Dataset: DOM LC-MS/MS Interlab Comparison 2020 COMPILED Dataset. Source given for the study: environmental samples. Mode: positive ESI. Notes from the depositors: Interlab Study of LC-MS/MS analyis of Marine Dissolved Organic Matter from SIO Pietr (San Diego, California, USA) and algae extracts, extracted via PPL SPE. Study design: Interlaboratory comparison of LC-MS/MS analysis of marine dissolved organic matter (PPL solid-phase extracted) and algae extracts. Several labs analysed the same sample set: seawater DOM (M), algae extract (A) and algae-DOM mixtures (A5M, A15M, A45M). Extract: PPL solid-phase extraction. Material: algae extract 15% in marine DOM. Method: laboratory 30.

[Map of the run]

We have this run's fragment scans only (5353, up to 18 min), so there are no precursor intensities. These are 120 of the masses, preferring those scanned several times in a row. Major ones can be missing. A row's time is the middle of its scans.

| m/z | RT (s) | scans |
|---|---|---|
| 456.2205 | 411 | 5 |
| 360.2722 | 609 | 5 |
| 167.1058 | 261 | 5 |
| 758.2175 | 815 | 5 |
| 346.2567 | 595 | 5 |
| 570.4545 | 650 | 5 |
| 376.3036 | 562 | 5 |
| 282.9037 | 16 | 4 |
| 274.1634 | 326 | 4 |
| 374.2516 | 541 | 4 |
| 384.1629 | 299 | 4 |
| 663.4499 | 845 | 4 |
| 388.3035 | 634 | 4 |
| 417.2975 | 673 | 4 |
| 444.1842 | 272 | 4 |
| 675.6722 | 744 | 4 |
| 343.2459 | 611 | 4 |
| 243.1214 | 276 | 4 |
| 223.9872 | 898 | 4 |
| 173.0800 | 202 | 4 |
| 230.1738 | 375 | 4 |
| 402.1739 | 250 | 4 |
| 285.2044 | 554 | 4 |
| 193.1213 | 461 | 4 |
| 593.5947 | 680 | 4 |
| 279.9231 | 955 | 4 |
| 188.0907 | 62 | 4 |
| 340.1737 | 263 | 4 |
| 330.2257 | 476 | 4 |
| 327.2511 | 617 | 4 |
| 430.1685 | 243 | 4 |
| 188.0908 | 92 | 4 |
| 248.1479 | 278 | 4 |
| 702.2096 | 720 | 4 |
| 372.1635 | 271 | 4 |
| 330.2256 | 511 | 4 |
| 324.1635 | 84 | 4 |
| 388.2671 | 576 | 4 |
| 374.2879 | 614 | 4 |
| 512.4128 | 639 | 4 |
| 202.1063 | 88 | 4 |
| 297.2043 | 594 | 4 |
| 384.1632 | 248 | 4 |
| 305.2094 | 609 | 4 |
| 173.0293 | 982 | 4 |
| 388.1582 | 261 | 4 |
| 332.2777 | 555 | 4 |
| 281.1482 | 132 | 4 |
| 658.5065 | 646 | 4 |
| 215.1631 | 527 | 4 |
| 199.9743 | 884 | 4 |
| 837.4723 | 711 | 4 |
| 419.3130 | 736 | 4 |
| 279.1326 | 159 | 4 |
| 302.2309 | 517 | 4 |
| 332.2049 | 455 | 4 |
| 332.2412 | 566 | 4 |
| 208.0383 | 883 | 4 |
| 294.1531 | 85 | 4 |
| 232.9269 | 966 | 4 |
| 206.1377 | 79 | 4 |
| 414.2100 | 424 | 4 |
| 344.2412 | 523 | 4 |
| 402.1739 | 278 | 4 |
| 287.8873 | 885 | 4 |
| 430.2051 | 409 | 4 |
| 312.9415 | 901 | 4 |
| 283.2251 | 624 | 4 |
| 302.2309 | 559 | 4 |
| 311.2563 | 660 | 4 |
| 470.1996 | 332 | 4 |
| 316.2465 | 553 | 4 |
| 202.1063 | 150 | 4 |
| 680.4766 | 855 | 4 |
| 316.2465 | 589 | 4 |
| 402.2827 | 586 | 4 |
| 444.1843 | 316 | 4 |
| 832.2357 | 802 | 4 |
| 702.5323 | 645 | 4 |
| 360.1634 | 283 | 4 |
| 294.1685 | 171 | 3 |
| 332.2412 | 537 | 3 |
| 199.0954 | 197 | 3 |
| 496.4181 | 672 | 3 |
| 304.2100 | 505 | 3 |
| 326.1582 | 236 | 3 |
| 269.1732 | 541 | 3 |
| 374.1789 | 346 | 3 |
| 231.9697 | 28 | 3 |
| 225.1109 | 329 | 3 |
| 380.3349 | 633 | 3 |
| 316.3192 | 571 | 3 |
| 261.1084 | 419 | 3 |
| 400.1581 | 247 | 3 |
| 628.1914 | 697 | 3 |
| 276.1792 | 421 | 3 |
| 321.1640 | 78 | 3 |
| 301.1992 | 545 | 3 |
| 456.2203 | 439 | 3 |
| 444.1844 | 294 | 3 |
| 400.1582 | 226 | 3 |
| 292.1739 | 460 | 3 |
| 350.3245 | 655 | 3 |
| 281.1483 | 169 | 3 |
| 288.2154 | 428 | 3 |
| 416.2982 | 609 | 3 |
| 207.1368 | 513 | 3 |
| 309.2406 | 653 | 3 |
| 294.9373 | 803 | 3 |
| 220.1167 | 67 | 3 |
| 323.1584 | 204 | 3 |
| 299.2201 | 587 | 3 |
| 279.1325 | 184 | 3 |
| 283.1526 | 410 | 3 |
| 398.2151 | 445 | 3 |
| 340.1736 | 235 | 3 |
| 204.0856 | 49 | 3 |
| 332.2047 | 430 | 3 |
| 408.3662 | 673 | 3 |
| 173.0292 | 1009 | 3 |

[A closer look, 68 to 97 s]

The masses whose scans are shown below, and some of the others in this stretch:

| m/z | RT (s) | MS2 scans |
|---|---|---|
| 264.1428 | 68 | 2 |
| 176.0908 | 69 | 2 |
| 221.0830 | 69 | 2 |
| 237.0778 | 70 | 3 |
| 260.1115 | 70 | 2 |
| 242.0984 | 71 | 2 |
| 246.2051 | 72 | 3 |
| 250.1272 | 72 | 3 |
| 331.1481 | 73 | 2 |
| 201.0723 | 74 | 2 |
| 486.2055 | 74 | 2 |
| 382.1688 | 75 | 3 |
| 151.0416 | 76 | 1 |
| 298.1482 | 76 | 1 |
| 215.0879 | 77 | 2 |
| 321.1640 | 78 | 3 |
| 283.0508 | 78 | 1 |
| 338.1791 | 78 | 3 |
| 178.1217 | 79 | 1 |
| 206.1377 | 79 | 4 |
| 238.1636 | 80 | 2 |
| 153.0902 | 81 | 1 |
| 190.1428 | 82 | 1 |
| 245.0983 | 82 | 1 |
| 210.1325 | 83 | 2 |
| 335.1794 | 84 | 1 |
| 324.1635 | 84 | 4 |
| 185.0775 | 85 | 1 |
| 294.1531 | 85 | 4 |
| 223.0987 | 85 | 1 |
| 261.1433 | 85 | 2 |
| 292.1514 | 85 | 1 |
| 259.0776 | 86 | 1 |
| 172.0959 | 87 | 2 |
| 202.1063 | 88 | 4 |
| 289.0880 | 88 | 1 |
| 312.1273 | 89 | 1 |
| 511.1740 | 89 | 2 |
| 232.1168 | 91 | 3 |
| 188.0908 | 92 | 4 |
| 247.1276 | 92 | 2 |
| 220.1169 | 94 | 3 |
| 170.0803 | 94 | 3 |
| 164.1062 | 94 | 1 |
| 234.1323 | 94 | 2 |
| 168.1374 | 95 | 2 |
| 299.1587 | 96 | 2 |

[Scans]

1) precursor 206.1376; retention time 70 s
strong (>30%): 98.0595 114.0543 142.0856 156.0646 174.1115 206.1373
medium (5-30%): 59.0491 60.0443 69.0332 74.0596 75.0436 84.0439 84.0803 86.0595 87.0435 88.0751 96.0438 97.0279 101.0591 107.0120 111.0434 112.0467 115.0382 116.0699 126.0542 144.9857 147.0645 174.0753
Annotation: C9H20NO4+; most likely C9H19NO4 as [M+H]+. No structure assigned.

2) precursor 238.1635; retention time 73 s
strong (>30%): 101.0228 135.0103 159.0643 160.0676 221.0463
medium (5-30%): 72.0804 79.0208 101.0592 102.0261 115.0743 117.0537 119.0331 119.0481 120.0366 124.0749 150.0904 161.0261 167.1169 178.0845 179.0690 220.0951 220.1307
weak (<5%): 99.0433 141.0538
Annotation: Tentative composition C10H24NO5+. This ion alone may not settle the call.

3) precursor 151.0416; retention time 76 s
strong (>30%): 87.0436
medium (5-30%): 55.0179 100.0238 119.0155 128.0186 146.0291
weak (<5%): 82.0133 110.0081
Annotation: C5H11O3S+; most likely C5H10O3S as [M+H]+. No structure assigned. Estimated probability 0.81.
Fragment ions:
  55.0179 C3H3O+
  87.0436 C4H7O2+ (loss of CH4OS)
  119.0155 C4H7O2S+ (loss of CH4O)

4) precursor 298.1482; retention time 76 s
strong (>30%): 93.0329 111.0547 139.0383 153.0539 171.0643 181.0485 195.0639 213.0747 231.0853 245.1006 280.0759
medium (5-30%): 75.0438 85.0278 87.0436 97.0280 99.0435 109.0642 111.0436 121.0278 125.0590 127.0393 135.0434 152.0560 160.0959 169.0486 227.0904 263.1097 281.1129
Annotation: Tentative composition C11H24NO8+. This ion alone may not settle the call. Estimated probability 0.84.
Fragment ions:
  75.0438 C3H7O2+
  85.0278 C4H5O2+
  87.0436 C4H7O2+
  93.0329 C6H5O+
  97.0280 C5H5O2+
  99.0435 C5H7O2+
  109.0642 C7H9O+
  111.0436 C6H7O2+
  121.0278 C7H5O2+
  125.0590 C7H9O2+
  135.0434 C8H7O2+
  139.0383 C7H7O3+
  153.0539 C8H9O3+
  160.0959 C7H14NO3+
  169.0486 C8H9O4+
  171.0643 C8H11O4+
  181.0485 C9H9O4+
  195.0639 C10H11O4+
  213.0747 C10H13O5+
  227.0904 C11H15O5+
  231.0853 C10H15O6+
  245.1006 C11H17O6+ (loss of 2 H2O + NH3)

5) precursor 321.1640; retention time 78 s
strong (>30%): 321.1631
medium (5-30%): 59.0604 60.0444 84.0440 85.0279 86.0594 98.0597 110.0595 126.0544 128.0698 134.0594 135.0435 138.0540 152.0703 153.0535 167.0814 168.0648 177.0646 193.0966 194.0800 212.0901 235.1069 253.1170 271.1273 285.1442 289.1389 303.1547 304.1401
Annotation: C13H25N2O7+; most likely C13H24N2O7 as [M+H]+. No structure assigned. Estimated probability 0.95.
Fragment ions:
  59.0604 C2H7N2+
  60.0444 C2H6NO+
  84.0440 C4H6NO+
  85.0279 C4H5O2+
  86.0594 C4H8NO+
  98.0597 C5H8NO+
  110.0595 C6H8NO+
  126.0544 C6H8NO2+
  128.0698 C6H10NO2+
  134.0594 C8H8NO+
  135.0435 C8H7O2+
  138.0540 C7H8NO2+
  152.0703 C8H10NO2+
  153.0535 C8H9O3+
  167.0814 C8H11N2O2+
  168.0648 C8H10NO3+
  193.0966 C10H13N2O2+
  194.0800 C10H12NO3+
  212.0901 C10H14NO4+
  235.1069 C12H15N2O3+
  253.1170 C12H17N2O4+
  271.1273 C12H19N2O5+
  321.1631 C13H25N2O7+ precursor

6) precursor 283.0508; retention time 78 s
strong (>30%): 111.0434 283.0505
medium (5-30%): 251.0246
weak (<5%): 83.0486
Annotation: Mass differences fit CH4O to 251.0246. Ranked ion formulas (unconfirmed): C17H12ClO2+ 0.25.

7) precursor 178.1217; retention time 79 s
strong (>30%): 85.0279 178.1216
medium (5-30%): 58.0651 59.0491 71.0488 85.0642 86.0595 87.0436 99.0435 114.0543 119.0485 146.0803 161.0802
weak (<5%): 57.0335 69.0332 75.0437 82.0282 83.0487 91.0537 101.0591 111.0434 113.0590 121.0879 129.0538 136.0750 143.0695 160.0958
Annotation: C11H16NO+; most likely C11H15NO as [M+H]+. No structure assigned.

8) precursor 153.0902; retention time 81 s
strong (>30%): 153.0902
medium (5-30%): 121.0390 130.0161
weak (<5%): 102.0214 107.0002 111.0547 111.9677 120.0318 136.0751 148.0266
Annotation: C9H13O2+; most likely C9H12O2 as [M+H]+. No structure assigned.

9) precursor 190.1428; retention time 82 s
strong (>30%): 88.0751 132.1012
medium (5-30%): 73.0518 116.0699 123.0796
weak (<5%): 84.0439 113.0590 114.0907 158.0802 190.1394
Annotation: C9H20NO3+; most likely C9H19NO3 as [M+H]+. No structure assigned. Estimated probability 0.84.
Chance of each structure for C9H19NO3 [M+H]+:
  0.13 4-(dimethylamino)-6-methoxy-2-methyloxan-3-ol, COC1CC(N(C)C)C(O)C(C)O1
  0.87 something else
Fragment ions:
  84.0439 C4H6NO+
  88.0751 C4H10NO+
  113.0590 C6H9O2+
  114.0907 C6H12NO+ (loss of C3H8O2)
  116.0699 C5H10NO2+ (loss of C4H10O)
  123.0796 C8H11O+
  132.1012 C6H14NO2+ (loss of C3H6O)

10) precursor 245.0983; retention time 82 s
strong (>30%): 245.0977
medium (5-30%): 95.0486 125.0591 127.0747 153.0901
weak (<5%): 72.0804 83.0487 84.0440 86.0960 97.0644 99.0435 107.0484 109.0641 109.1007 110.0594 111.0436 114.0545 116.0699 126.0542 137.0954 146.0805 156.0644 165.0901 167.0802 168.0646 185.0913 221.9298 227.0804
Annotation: C9H18NaO6+; most likely C9H18O6 as [M+Na]+. No structure assigned. This ion alone may not settle the call. Estimated probability 0.84.
Fragment ions:
  83.0487 C5H7O+
  95.0486 C6H7O+
  97.0644 C6H9O+
  99.0435 C5H7O2+
  107.0484 C7H7O+
  109.0641 C7H9O+
  109.1007 C8H13+
  111.0436 C6H7O2+
  125.0591 C7H9O2+
  127.0747 C7H11O2+
  153.0901 C9H13O2+
  245.0977 C9H18NaO6+ precursor

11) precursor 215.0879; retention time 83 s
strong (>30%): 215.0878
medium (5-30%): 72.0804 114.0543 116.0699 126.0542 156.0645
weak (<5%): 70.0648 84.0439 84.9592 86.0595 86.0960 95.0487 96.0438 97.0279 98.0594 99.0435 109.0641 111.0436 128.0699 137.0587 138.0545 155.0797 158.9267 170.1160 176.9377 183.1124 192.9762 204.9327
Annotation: By mass alone: 156.0645 C7H10NO3+, 138.0545 C7H8NO2+, 98.0594 C5H8NO+, 96.0438 C5H6NO+, 86.0595 C4H8NO+, 84.0439 C4H6NO+. Often a marker: 84.0439 (glutamate or glutamine fragment); isomers are possible.

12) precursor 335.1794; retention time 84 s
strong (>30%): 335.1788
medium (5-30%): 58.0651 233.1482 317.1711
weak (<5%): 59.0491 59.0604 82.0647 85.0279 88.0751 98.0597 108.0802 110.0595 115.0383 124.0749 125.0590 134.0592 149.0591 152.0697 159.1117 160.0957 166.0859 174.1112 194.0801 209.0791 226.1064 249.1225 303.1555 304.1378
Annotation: Tentative composition C14H27N2O7+. This ion alone may not settle the call. Estimated probability 0.74.
Fragment ions:
  58.0651 C3H8N+
  59.0491 C3H7O+
  59.0604 C2H7N2+
  82.0647 C5H8N+
  85.0279 C4H5O2+
  88.0751 C4H10NO+
  98.0597 C5H8NO+
  108.0802 C7H10N+
  110.0595 C6H8NO+
  115.0383 C5H7O3+
  124.0749 C7H10NO+
  125.0590 C7H9O2+
  134.0592 C8H8NO+
  149.0591 C9H9O2+
  152.0697 C8H10NO2+
  159.1117 C7H15N2O2+
  160.0957 C7H14NO3+
  166.0859 C9H12NO2+
  174.1112 C8H16NO3+
  209.0791 C11H13O4+
  226.1064 C11H16NO4+
  233.1482 C10H21N2O4+
  249.1225 C13H17N2O3+
  304.1378 C13H22NO7+ (loss of CH5N)
  335.1788 C14H27N2O7+ precursor

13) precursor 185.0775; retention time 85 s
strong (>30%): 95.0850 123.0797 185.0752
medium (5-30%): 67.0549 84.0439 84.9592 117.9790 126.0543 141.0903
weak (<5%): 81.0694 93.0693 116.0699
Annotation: Tentative composition C7H14NaO4+. The call may need more than this one scan.

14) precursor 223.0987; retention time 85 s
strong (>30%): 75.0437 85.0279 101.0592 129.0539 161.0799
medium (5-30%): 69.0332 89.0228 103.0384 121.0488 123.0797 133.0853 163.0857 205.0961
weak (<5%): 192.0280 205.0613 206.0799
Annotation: Ranked ion formulas (unconfirmed): C9H19O4S+ 0.75. Top candidate: [M+H]+ of C9H18O4S. Under C9H19O4S+: peaks explained: 161.0799 C7H13O4+, 133.0853 C6H13O3+, 129.0539 C6H9O3+, 123.0797 C8H11O+, 121.0488 C4H9O4+, 103.0384 C4H7O3+, 101.0592 C5H9O2+, 89.0228 C3H5O3+, 85.0279 C4H5O2+, 75.0437 C3H7O2+, 69.0332 C4H5O+.

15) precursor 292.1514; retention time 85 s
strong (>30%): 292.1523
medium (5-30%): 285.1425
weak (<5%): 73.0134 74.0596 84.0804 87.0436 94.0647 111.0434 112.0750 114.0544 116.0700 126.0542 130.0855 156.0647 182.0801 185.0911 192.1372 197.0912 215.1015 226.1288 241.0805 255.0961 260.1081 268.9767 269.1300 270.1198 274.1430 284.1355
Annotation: By mass alone: 156.0647 C7H10NO3+, 130.0855 C6H12NO2+, 126.0542 C6H8NO2+, 116.0700 C5H10NO2+, 114.0544 C5H8NO2+, 112.0750 C6H10NO+, 111.0434 C6H7O2+, 94.0647 C6H8N+, 87.0436 C4H7O2+, 84.0804 C5H10N+, 74.0596 C3H8NO+. Often a marker: 84.0804 (lysine or pipecolate immonium); isomers are possible.

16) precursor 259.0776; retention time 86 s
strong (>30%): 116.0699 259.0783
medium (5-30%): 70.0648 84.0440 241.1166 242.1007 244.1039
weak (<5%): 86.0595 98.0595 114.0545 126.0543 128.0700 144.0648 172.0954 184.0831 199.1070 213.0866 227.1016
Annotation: By mass alone: 128.0700 C6H10NO2+, 116.0699 C5H10NO2+, 98.0595 C5H8NO+.

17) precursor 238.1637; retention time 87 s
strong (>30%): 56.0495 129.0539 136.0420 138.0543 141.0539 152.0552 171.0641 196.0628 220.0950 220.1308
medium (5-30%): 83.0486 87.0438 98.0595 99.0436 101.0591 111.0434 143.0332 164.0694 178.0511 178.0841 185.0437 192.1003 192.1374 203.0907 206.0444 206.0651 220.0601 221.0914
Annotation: By mass alone: 56.0495 C3H6N+.

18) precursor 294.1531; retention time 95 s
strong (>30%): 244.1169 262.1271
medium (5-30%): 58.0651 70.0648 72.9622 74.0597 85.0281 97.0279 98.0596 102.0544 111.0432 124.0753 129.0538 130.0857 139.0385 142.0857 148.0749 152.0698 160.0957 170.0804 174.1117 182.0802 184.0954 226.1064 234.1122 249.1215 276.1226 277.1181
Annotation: C12H24NO7+; most likely C12H23NO7 as [M+H]+. No structure assigned. Estimated probability 0.88.
Fragment ions:
  58.0651 C3H8N+
  70.0648 C4H8N+
  74.0597 C3H8NO+
  85.0281 C4H5O2+
  97.0279 C5H5O2+
  98.0596 C5H8NO+
  102.0544 C4H8NO2+
  111.0432 C6H7O2+
  124.0753 C7H10NO+
  129.0538 C6H9O3+
  130.0857 C6H12NO2+
  139.0385 C7H7O3+
  142.0857 C7H12NO2+
  148.0749 C9H10NO+
  152.0698 C8H10NO2+
  160.0957 C7H14NO3+
  174.1117 C8H16NO3+
  182.0802 C9H12NO3+
  184.0954 C9H14NO3+
  226.1064 C11H16NO4+
  244.1169 C11H18NO5+
  262.1271 C11H20NO6+ (loss of CH4O)

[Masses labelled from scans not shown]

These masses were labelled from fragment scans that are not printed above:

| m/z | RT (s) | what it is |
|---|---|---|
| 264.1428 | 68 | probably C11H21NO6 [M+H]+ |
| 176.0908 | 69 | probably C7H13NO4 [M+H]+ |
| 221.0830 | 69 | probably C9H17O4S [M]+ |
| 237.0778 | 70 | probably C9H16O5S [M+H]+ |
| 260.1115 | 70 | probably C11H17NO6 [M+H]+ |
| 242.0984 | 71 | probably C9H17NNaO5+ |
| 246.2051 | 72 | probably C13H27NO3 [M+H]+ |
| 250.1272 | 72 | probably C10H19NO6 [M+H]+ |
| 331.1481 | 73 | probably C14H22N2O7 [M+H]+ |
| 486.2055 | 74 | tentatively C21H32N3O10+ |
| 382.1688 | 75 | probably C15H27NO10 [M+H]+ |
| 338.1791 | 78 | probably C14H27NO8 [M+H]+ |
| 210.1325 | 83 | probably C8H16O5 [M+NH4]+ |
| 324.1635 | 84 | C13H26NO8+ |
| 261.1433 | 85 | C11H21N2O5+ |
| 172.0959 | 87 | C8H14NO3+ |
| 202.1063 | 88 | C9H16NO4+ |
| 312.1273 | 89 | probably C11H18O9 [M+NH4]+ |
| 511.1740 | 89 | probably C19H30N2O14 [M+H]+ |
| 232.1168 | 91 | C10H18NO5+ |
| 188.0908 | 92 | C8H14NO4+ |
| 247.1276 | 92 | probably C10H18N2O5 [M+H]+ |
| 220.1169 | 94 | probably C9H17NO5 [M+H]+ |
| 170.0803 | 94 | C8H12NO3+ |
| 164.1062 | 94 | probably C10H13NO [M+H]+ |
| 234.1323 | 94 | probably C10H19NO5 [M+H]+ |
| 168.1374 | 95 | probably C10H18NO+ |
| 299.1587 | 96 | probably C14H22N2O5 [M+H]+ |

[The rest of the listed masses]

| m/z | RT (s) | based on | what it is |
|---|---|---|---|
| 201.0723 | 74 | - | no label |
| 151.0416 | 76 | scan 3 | probably C5H10O3S [M+H]+ |
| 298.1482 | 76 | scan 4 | tentatively C11H24NO8+ |
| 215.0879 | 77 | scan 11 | no label |
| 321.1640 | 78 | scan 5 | probably C13H24N2O7 [M+H]+ |
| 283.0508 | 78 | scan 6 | no label |
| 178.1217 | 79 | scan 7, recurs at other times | probably C11H15NO [M+H]+ (perhaps background, or a peak's tail) |
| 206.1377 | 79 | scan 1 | probably C9H19NO4 [M+H]+ |
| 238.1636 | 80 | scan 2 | tentatively C10H24NO5+ |
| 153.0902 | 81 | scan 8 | probably C9H12O2 [M+H]+ |
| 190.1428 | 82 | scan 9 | probably C9H19NO3 [M+H]+ |
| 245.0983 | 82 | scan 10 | probably C9H18O6 [M+Na]+ |
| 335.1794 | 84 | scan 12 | tentatively C14H27N2O7+ |
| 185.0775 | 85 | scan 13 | tentatively C7H14NaO4+ |
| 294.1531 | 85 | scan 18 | probably C12H23NO7 [M+H]+ |
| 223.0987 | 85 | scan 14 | no label |
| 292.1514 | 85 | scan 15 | no label |
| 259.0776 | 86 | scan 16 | no label |
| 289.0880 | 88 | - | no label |